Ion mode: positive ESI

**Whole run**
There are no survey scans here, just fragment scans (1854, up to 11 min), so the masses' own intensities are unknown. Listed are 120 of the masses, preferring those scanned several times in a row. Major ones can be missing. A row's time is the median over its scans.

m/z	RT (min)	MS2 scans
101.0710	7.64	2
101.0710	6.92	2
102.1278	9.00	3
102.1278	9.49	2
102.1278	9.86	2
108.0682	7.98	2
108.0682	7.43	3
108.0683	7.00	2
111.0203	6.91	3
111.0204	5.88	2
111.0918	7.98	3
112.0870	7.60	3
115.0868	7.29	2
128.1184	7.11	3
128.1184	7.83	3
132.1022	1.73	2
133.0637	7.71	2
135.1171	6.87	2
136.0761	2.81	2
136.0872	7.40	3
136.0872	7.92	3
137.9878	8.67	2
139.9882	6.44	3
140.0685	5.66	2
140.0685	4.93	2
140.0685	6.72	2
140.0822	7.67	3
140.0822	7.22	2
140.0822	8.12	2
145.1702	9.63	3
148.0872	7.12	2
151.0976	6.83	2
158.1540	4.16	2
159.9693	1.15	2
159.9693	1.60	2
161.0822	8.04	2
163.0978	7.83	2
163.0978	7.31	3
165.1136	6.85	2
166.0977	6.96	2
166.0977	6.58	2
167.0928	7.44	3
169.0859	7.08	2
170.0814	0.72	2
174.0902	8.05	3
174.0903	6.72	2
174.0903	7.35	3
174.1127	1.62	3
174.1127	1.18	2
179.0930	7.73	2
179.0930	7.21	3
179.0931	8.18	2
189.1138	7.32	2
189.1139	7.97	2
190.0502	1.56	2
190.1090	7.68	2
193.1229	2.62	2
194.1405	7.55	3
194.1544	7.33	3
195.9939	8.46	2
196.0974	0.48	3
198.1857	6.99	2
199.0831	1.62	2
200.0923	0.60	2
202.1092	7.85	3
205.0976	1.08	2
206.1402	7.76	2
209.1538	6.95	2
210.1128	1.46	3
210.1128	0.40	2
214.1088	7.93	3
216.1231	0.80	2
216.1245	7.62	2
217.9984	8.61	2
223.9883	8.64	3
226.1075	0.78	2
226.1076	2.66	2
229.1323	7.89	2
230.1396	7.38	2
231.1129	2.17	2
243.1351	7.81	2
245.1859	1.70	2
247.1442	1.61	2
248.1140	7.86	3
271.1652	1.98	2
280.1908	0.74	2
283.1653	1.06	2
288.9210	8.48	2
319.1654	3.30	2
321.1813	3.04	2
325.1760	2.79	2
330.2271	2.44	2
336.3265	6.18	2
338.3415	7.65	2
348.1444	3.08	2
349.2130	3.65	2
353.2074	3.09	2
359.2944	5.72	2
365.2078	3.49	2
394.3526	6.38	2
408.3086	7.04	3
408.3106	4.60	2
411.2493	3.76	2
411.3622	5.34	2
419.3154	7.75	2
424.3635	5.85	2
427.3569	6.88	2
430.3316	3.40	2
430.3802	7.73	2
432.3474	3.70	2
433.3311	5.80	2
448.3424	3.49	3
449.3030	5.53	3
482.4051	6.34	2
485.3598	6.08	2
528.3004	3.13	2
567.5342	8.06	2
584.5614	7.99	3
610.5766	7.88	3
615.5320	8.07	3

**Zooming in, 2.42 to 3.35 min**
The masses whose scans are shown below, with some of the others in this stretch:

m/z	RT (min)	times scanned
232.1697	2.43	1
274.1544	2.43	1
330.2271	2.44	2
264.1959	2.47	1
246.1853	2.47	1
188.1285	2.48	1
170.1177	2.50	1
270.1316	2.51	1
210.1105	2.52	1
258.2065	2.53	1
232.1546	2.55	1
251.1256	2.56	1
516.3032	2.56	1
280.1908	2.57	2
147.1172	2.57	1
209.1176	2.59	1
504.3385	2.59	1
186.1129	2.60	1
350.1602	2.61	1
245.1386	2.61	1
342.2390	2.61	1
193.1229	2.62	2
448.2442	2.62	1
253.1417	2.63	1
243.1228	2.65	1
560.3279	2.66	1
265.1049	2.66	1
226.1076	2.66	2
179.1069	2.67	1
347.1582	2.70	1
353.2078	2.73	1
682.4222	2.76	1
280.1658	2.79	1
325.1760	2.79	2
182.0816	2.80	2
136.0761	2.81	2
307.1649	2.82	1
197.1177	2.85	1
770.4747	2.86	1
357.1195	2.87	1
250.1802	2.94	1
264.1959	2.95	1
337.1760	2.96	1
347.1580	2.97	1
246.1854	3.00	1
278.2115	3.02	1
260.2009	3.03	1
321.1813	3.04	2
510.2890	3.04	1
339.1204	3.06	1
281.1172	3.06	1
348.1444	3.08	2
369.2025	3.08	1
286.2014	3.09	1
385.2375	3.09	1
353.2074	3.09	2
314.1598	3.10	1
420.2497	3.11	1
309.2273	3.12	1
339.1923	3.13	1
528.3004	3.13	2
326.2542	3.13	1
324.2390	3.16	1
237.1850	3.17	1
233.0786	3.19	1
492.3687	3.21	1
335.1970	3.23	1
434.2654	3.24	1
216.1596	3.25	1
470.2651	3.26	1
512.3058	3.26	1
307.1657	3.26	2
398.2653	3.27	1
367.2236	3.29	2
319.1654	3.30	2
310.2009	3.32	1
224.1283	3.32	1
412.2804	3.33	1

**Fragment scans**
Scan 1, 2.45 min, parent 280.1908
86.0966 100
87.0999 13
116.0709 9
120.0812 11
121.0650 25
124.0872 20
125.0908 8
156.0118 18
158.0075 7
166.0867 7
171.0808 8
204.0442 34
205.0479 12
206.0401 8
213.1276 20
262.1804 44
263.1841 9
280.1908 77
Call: Likely formula C16H25NO3 ([M+H]+, ion C16H26NO3+).
Peaks:
86.0966 C5H12N+
116.0709 C5H10NO2+
120.0812 C8H10N+
121.0650 C8H9O+
166.0867 C9H12NO2+
213.1276 C15H17O+
262.1804 C16H24NO2+
280.1908 C16H26NO3+ precursor

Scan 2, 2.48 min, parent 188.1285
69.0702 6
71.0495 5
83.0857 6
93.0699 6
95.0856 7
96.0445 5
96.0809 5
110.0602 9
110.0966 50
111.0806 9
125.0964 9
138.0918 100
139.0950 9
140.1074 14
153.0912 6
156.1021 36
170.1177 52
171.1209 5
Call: Likely formula C9H17NO3 ([M+H]+, ion C9H18NO3+).
Peaks:
69.0702 C5H9+
71.0495 C4H7O+
83.0857 C6H11+
93.0699 C7H9+
95.0856 C7H11+
96.0445 C5H6NO+
96.0809 C6H10N+
110.0602 C6H8NO+
110.0966 C7H12N+
111.0806 C7H11O+
125.0964 C8H13O+
138.0918 C8H12NO+
140.1074 C8H14NO+
153.0912 C9H13O2+
156.1021 C8H14NO2+
170.1177 C9H16NO2+

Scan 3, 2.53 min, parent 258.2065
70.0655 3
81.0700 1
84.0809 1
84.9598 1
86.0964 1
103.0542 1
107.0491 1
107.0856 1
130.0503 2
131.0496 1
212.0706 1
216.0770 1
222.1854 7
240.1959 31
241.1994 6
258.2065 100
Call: Likely formula C14H27NO3 ([M+H]+, ion C14H28NO3+).
Peaks:
70.0655 C4H8N+
103.0542 C8H7+
130.0503 C5H8NO3+
222.1854 C14H24NO+
240.1959 C14H26NO2+
258.2065 C14H28NO3+ precursor
Possible structures for C14H27NO3 [M+H]+ (probability):
CC1NC(CCCCCCCC(=O)O)CCC1O (21%)
none of these (79%)

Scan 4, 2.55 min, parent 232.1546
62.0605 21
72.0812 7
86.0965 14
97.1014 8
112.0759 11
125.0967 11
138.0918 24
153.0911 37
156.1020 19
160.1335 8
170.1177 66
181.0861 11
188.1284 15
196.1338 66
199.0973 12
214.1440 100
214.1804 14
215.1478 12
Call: Composition C11H22NO4+; not identified further.
Peaks:
62.0605 C2H8NO+
72.0812 C4H10N+
86.0965 C5H12N+
97.1014 C7H13+
112.0759 C6H10NO+
125.0967 C8H13O+
138.0918 C8H12NO+
153.0911 C9H13O2+
156.1020 C8H14NO2+
160.1335 C8H18NO2+
170.1177 C9H16NO2+
188.1284 C9H18NO3+
196.1338 C11H18NO2+
214.1440 C11H20NO3+

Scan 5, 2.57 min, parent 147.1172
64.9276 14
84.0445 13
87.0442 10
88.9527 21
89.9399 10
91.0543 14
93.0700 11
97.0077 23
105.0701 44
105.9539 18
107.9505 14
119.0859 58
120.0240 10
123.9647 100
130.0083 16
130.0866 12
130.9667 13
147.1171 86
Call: Ion formula probably C11H15+. Possibly formed in the source. Much of the strong signal is not assigned to this ion.

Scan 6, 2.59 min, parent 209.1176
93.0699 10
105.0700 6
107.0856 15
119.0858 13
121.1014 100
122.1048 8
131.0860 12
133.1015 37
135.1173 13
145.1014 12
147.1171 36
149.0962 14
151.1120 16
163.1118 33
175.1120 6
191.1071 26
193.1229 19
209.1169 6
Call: Composition C12H17O3+; not identified further. Possibly formed in the source.
Peaks:
93.0699 C7H9+
105.0700 C8H9+
107.0856 C8H11+
119.0858 C9H11+
121.1014 C9H13+
131.0860 C10H11+
133.1015 C10H13+
135.1173 C10H15+
145.1014 C11H13+
147.1171 C11H15+
149.0962 C10H13O+
151.1120 C10H15O+
163.1118 C11H15O+
191.1071 C12H15O2+
209.1169 C12H17O3+ precursor

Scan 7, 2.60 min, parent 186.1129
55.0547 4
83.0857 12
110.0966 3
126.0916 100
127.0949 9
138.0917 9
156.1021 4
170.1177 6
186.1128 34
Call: Composition C9H16NO3+; not identified further.
Peaks:
55.0547 C4H7+
83.0857 C6H11+
126.0916 C7H12NO+
138.0917 C8H12NO+
186.1128 C9H16NO3+ precursor

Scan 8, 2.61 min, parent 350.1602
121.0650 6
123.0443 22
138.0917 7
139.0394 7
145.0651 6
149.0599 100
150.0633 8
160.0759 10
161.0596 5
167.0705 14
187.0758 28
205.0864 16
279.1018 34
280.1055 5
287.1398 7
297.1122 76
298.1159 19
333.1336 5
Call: Likely formula C18H20O6 ([M+NH4]+, ion C18H24NO6+).
Peaks:
121.0650 C8H9O+
123.0443 C7H7O2+
139.0394 C7H7O3+
145.0651 C10H9O+
149.0599 C9H9O2+
160.0759 C10H10NO+
161.0596 C10H9O2+
167.0705 C9H11O3+
187.0758 C12H11O2+
205.0864 C12H13O3+
279.1018 C18H15O3+
297.1122 C18H17O4+
333.1336 C18H21O6+

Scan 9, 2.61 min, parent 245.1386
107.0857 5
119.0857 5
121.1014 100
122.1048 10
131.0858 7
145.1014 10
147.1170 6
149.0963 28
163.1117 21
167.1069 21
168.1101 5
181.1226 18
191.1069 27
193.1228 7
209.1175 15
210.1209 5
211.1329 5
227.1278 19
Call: Likely formula C12H20O5 ([M+H]+, ion C12H21O5+).
Peaks:
107.0857 C8H11+
119.0857 C9H11+
121.1014 C9H13+
131.0858 C10H11+
145.1014 C11H13+
147.1170 C11H15+
149.0963 C10H13O+
163.1117 C11H15O+
167.1069 C10H15O2+
181.1226 C11H17O2+
191.1069 C12H15O2+
209.1175 C12H17O3+
227.1278 C12H19O4+

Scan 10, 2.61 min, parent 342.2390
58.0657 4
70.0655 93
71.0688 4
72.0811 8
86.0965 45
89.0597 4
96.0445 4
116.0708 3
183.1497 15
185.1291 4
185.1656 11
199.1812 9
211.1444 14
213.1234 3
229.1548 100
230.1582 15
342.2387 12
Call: Neutral formula C17H31N3O4 ([M+H]+); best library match diprotin A, SMILES CCC(C)C(N)C(=O)N1CCCC1C(=O)NC(C(=O)O)C(C)CC. Stereochemistry is not determined. Class: Organic acids and derivatives > Carboxylic acids and derivatives.
Peaks:
70.0655 C4H8N+
72.0811 C4H10N+
86.0965 C5H12N+
116.0708 C5H10NO2+
183.1497 C10H19N2O+
211.1444 C11H19N2O2+
229.1548 C11H21N2O3+
342.2387 C17H32N3O4+ precursor

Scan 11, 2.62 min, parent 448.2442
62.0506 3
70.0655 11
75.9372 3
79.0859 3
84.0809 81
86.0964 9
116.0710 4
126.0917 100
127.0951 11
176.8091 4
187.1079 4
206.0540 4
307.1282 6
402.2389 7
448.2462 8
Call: Ion formula probably C23H34N3O6+. Another ion of the same compound would help confirm this.
Peaks:
70.0655 C4H8N+
84.0809 C5H10N+
86.0964 C5H12N+
126.0917 C7H12NO+
187.1079 C8H15N2O3+
402.2389 C22H32N3O4+
448.2462 C23H34N3O6+ precursor

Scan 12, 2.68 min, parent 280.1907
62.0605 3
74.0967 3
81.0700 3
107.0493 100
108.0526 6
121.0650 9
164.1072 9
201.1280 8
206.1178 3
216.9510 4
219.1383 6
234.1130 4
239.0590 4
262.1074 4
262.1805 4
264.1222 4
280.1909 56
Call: Composition C16H26NO3+; not identified further.
Peaks:
107.0493 C7H7O+
121.0650 C8H9O+
164.1072 C10H14NO+
201.1280 C14H17O+
219.1383 C14H19O2+
280.1909 C16H26NO3+ precursor

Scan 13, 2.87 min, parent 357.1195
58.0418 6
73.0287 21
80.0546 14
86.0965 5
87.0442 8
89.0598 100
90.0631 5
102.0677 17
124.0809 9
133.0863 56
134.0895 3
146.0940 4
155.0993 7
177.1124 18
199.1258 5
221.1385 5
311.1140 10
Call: Formula candidates: C17H17N4O5+, score 0.71. If right, neutral C17H16N4O5, [M+H]+. Under C17H17N4O5+: peaks explained: 311.1140 C16H15N4O3+, 87.0442 C4H7O2+, 73.0287 C3H5O2+. Precursor loses CH2O2 to 311.1140.

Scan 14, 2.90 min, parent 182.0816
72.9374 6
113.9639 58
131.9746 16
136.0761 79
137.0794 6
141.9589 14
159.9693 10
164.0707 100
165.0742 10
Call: Likely formula C9H11NO3 ([M+H]+, ion C9H12NO3+).
Peaks:
136.0761 C8H10NO+
164.0707 C9H10NO2+

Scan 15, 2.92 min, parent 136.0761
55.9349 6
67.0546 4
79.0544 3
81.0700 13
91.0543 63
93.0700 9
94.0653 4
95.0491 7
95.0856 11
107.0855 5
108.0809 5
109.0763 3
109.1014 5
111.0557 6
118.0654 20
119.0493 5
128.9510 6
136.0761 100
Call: Composition C8H10NO+; not identified further.
Peaks:
67.0546 C5H7+
79.0544 C6H7+
81.0700 C6H9+
91.0543 C7H7+
93.0700 C7H9+
94.0653 C6H8N+
95.0491 C6H7O+
108.0809 C7H10N+
118.0654 C8H8N+
119.0493 C8H7O+
136.0761 C8H10NO+ precursor

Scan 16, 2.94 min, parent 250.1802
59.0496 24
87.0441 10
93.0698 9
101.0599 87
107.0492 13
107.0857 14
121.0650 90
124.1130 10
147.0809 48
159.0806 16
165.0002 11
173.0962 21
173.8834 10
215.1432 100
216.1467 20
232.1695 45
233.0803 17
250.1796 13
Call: [M+H]+ of C15H23NO2, probably N,N-Didesmethylvenlafaxine, COc1ccc(C(CN)C2(O)CCCCC2)cc1. Likely class: Phenol ethers.
Peaks:
59.0496 C3H7O+
87.0441 C4H7O2+
93.0698 C7H9+
101.0599 C5H9O2+
107.0492 C7H7O+
107.0857 C8H11+
121.0650 C8H9O+
124.1130 C8H14N+
147.0809 C10H11O+
173.0962 C12H13O+
215.1432 C15H19O+
232.1695 C15H22NO+
250.1796 C15H24NO2+ precursor
Possible structures for C15H23NO2 [M+H]+ (probability):
N,N-Didesmethylvenlafaxine, COc1ccc(C(CN)C2(O)CCCCC2)cc1 (81%)
none of these (19%)

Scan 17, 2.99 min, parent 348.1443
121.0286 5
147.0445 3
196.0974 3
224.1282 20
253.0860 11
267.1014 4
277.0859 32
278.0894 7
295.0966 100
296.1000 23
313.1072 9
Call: Composition C18H22NO6+; not identified further.
Peaks:
121.0286 C7H5O2+
224.1282 C12H18NO3+
253.0860 C16H13O3+
277.0859 C18H13O3+
295.0966 C18H15O4+
313.1072 C18H17O5+

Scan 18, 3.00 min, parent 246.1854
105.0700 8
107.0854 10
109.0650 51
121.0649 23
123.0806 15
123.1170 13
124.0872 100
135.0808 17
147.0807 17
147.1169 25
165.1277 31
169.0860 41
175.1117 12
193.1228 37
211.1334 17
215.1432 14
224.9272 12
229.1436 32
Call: Composition C16H24NO+; not identified further. Another ion of the same compound would help confirm this.

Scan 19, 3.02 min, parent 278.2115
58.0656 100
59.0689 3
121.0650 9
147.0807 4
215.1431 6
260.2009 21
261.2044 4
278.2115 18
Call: [M+H]+ of Venlafaxine (C17H27NO2); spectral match. COc1ccc(C(CN(C)C)C2(O)CCCCC2)cc1 Ambiguous: Zenidolol (Cc1ccc(OCC(O)C(C)NC(C)C)c2c1CCC2) fits too. Class: Benzenoids / Phenol ethers.
Peaks:
58.0656 C3H8N+
121.0650 C8H9O+
147.0807 C10H11O+
215.1431 C15H19O+
260.2009 C17H26NO+
278.2115 C17H28NO2+ precursor

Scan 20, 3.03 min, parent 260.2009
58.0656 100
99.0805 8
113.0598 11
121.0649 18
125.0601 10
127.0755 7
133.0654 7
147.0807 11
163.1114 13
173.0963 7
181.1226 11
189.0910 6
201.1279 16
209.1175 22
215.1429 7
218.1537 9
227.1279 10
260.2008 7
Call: Comes out with scan 19, and together they fit one molecule, C17H27NO2, as [M+H]+ there and [M+H-H2O]+ here. That would make the ion C17H26NO+.
Peaks:
58.0656 C3H8N+
99.0805 C6H11O+
121.0649 C8H9O+
133.0654 C9H9O+
147.0807 C10H11O+
163.1114 C11H15O+
173.0963 C12H13O+
201.1279 C14H17O+
215.1429 C15H19O+
218.1537 C14H20NO+
260.2008 C17H26NO+ precursor

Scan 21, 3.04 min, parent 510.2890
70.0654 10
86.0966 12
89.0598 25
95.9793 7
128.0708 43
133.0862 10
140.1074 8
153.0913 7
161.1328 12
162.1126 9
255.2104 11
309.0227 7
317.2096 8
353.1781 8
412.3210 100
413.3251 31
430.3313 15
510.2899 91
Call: Ion formula probably C27H44NO6S+. Another ion of the same compound would help confirm this.
Peaks:
70.0654 C4H8N+
86.0966 C5H12N+
128.0708 C6H10NO2+
140.1074 C8H14NO+
153.0913 C9H13O2+
161.1328 C12H17+
162.1126 C7H16NO3+
255.2104 C19H27+
353.1781 C19H29O4S+
412.3210 C27H42NO2+
430.3313 C27H44NO3+
510.2899 C27H44NO6S+ precursor

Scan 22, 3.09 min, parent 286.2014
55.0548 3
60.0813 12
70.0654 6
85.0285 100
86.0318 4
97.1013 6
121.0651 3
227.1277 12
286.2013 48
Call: Level 3: CAR 8:1 | C15H27NO4 | [M+H]+. Double-bond position and branching are not determined.
Peaks:
60.0813 C3H10N+
70.0654 C4H8N+
85.0285 C4H5O2+
97.1013 C7H13+
227.1277 C12H19O4+
286.2013 C15H28NO4+ precursor

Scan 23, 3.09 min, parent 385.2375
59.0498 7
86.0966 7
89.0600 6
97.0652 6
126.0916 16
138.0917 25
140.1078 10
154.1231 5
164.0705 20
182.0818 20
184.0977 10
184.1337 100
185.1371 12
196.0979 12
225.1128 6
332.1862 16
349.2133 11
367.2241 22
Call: Fragments with one fitting formula: 138.0917 C8H12NO+, 126.0916 C7H12NO+, 97.0652 C6H9O+, 89.0600 C4H9O2+, 86.0966 C5H12N+.

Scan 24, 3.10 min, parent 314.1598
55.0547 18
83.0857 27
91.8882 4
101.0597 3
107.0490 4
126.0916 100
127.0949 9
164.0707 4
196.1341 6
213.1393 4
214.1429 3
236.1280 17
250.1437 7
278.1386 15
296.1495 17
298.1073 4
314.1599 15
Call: Composition C15H24NO6+; not identified further. Likely class: Carboxylic acids and derivatives.
Peaks:
55.0547 C4H7+
83.0857 C6H11+
126.0916 C7H12NO+
196.1341 C11H18NO2+
236.1280 C13H18NO3+
250.1437 C14H20NO3+
278.1386 C15H20NO4+
296.1495 C15H22NO5+
314.1599 C15H24NO6+ precursor

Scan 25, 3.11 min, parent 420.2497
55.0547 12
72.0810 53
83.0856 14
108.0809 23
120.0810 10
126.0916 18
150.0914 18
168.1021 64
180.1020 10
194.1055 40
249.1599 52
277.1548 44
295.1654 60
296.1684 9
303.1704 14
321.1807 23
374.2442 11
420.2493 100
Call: Composition C22H34N3O5+; not identified further.
Peaks:
55.0547 C4H7+
72.0810 C4H10N+
83.0856 C6H11+
108.0809 C7H10N+
120.0810 C8H10N+
126.0916 C7H12NO+
150.0914 C9H12NO+
168.1021 C9H14NO2+
180.1020 C10H14NO2+
194.1055 C10H14N2O2+•
249.1599 C14H21N2O2+
277.1548 C15H21N2O3+
295.1654 C15H23N2O4+
303.1704 C17H23N2O3+
321.1807 C17H25N2O4+
374.2442 C21H32N3O3+
420.2493 C22H34N3O5+ precursor

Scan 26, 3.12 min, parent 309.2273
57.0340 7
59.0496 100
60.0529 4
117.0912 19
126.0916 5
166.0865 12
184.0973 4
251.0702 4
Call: Likely formula C15H32O6 ([M+H]+, ion C15H33O6+). Likely class: Organooxygen compounds.
Peaks:
57.0340 C3H5O+
59.0496 C3H7O+
117.0912 C6H13O2+

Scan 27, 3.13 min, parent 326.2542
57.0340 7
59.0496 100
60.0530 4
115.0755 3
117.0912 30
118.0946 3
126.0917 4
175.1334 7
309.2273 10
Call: Appears at about the same time as scan 26, and the two masses fit one molecule, C15H32O6, as [M+H]+ there and [M+NH4]+ here. [M+NH4]+ of C15H32O6; best candidate, uncertain: PPG (5), CC(O)COC(C)COC(C)COC(C)COC(C)CO. Likely class: Organooxygen compounds.
Peaks:
57.0340 C3H5O+
59.0496 C3H7O+
117.0912 C6H13O2+
175.1334 C9H19O3+
309.2273 C15H33O6+
Possible structures for C15H32O6 [M+NH4]+ (probability):
PPG (5), CC(O)COC(C)COC(C)COC(C)COC(C)CO (69%)
OCCCOCCCOCCCOCCCOCCCO (9%)
CC(O)COCC(C)OC(C)COCC(C)OC(C)CO (3%)
none of these (19%)

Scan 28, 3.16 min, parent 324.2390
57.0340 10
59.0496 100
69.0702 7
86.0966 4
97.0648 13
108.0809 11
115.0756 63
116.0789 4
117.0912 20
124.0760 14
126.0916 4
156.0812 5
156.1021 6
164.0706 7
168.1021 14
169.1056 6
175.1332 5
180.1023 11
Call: Likely formula C15H30O6 ([M+NH4]+, ion C15H34NO6+).
Peaks:
57.0340 C3H5O+
59.0496 C3H7O+
69.0702 C5H9+
97.0648 C6H9O+
115.0756 C6H11O2+
117.0912 C6H13O2+
156.1021 C8H14NO2+
168.1021 C9H14NO2+
175.1332 C9H19O3+

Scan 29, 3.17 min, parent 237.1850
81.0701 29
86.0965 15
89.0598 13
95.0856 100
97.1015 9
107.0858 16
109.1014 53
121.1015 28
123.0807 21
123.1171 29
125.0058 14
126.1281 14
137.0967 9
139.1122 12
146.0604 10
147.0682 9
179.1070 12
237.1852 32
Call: Level 4: C15H25O2+.
Peaks:
81.0701 C6H9+
95.0856 C7H11+
97.1015 C7H13+
107.0858 C8H11+
109.1014 C8H13+
121.1015 C9H13+
123.0807 C8H11O+
123.1171 C9H15+
137.0967 C9H13O+
139.1122 C9H15O+
179.1070 C11H15O2+
237.1852 C15H25O2+ precursor

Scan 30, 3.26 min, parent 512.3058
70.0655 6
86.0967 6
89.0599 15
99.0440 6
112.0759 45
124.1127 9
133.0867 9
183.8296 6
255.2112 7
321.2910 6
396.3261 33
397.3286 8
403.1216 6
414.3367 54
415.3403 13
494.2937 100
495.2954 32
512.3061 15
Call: Likely formula C27H45NO6S ([M+H]+, ion C27H46NO6S+).
Peaks:
70.0655 C4H8N+
86.0967 C5H12N+
99.0440 C5H7O2+
112.0759 C6H10NO+
124.1127 C8H14N+
255.2112 C19H27+
414.3367 C27H44NO2+
494.2937 C27H44NO5S+
512.3061 C27H46NO6S+ precursor
Possible structures for C27H45NO6S [M+H]+ (probability):
CC1CNC2C(C)C3C(CC4C5CCC6CC(OS(=O)(=O)O)CCC6(C)C5CCC43C)OC2(O)C1 (in silico) (15%)
none of these (85%)

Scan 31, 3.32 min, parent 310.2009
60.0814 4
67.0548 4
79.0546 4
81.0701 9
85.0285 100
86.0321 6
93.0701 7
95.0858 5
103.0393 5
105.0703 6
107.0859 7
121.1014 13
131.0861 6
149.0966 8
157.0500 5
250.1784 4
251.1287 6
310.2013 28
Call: [M+H]+ of CAR 10:3, C17H27NO4 (rule-based lipid annotation).
Peaks:
79.0546 C6H7+
81.0701 C6H9+
85.0285 C4H5O2+
93.0701 C7H9+
95.0858 C7H11+
103.0393 C4H7O3+
105.0703 C8H9+
107.0859 C8H11+
121.1014 C9H13+
131.0861 C10H11+
149.0966 C10H13O+
157.0500 C7H9O4+
251.1287 C14H19O4+
310.2013 C17H28NO4+ precursor

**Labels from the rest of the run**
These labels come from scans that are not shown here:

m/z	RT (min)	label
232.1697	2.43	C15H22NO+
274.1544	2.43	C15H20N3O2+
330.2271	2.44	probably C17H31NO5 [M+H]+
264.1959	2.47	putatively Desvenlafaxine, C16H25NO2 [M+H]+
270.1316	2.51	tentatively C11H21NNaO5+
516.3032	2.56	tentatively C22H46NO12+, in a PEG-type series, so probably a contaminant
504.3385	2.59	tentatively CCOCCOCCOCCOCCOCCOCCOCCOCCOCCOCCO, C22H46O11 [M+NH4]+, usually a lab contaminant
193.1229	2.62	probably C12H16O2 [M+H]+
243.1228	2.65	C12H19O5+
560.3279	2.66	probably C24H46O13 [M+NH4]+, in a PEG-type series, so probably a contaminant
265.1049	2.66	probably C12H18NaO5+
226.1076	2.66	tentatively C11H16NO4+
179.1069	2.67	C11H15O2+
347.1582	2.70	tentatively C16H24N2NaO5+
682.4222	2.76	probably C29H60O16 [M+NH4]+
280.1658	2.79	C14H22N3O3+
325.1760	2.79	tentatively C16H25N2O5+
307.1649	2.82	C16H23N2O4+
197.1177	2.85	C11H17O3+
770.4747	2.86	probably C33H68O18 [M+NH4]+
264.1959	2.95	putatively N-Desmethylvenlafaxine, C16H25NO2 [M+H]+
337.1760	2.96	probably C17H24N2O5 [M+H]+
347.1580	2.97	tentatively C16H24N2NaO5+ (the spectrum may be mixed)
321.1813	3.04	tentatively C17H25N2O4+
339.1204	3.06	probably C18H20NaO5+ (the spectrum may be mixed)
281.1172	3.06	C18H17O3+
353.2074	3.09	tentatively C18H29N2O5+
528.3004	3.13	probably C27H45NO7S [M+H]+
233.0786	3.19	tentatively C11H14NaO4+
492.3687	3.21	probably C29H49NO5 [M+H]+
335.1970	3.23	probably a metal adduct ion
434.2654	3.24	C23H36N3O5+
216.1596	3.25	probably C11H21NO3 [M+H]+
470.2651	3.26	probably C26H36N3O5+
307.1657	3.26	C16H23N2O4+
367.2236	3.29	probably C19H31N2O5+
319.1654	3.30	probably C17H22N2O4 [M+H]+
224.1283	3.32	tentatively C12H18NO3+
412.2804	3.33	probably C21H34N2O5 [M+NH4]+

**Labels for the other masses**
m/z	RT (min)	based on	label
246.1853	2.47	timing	probably [M+H-H2O]+ of the molecule that gives 264.1959 (putatively Desvenlafaxine)
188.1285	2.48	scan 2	probably C9H17NO3 [M+H]+
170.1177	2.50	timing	probably [M+H-H2O]+ of the molecule that gives 188.1285 (C9H17NO3)
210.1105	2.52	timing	probably [M+Na]+ of the molecule that gives 188.1285 (C9H17NO3)
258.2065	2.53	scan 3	probably C14H27NO3 [M+H]+
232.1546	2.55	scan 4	C11H22NO4+
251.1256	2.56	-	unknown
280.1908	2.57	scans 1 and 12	probably C16H25NO3 [M+H]+
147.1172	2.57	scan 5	tentatively C11H15+ (the spectrum may be mixed)
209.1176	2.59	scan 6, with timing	probably [M+H-2H2O]+ of the molecule that gives 245.1386 (C12H20O5)
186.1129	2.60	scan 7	C9H16NO3+
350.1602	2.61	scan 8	probably C18H20O6 [M+NH4]+
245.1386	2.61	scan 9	probably C12H20O5 [M+H]+
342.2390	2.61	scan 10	putatively diprotin A or an isomer, C17H31N3O4 [M+H]+
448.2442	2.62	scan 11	tentatively C23H34N3O6+
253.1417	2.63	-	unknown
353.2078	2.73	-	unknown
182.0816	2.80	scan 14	probably C9H11NO3 [M+H]+
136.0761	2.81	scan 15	C8H10NO+
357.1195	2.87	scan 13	unknown
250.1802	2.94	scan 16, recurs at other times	likely N,N-Didesmethylvenlafaxine, C15H23NO2 [M+H]+ (perhaps background, or a peak's tail)
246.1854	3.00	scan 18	probably C16H24NO+
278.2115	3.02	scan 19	putatively Venlafaxine or an isomer, C17H27NO2 [M+H]+
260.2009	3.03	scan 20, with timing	probably [M+H-H2O]+ of the molecule that gives 278.2115 (putatively Venlafaxine or an isomer)
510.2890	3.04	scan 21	tentatively C27H44NO6S+
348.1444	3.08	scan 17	C18H22NO6+
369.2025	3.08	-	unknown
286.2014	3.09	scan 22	CAR 8:1, C15H27NO4 [M+H]+
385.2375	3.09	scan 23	unknown
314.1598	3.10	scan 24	C15H24NO6+
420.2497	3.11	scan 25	C22H34N3O5+
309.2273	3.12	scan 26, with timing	probably [M+H]+ of the molecule that gives 326.2542 (tentatively PPG (5)), usually a lab contaminant
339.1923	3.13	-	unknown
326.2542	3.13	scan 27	tentatively PPG (5), C15H32O6 [M+NH4]+, usually a lab contaminant
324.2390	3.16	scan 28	probably C15H30O6 [M+NH4]+
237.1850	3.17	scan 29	C15H25O2+
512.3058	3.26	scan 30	probably C27H45NO6S [M+H]+
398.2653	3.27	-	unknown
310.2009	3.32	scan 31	CAR 10:3, C17H27NO4 [M+H]+

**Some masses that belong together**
- At 2.47 min, 2 masses probably come from one molecule, putatively Desvenlafaxine (C16H25NO2): 264.1959 [M+H]+ and 246.1853 [M+H-H2O]+.
- At 2.48 min, 3 masses probably come from one molecule, C9H17NO3: 188.1285 [M+H]+, 210.1105 [M+Na]+ and 170.1177 [M+H-H2O]+.
- At 2.61 min, 2 masses probably come from one molecule, C12H20O5: 245.1386 [M+H]+ and 209.1176 [M+H-2H2O]+.
- At 3.02 min, 2 masses probably come from one molecule, putatively Venlafaxine or an isomer (C17H27NO2): 278.2115 [M+H]+ and 260.2009 [M+H-H2O]+.
- At 3.13 min, 2 masses probably come from one molecule, tentatively PPG (5) (C15H32O6), usually a lab contaminant: 326.2542 [M+NH4]+ and 309.2273 [M+H]+.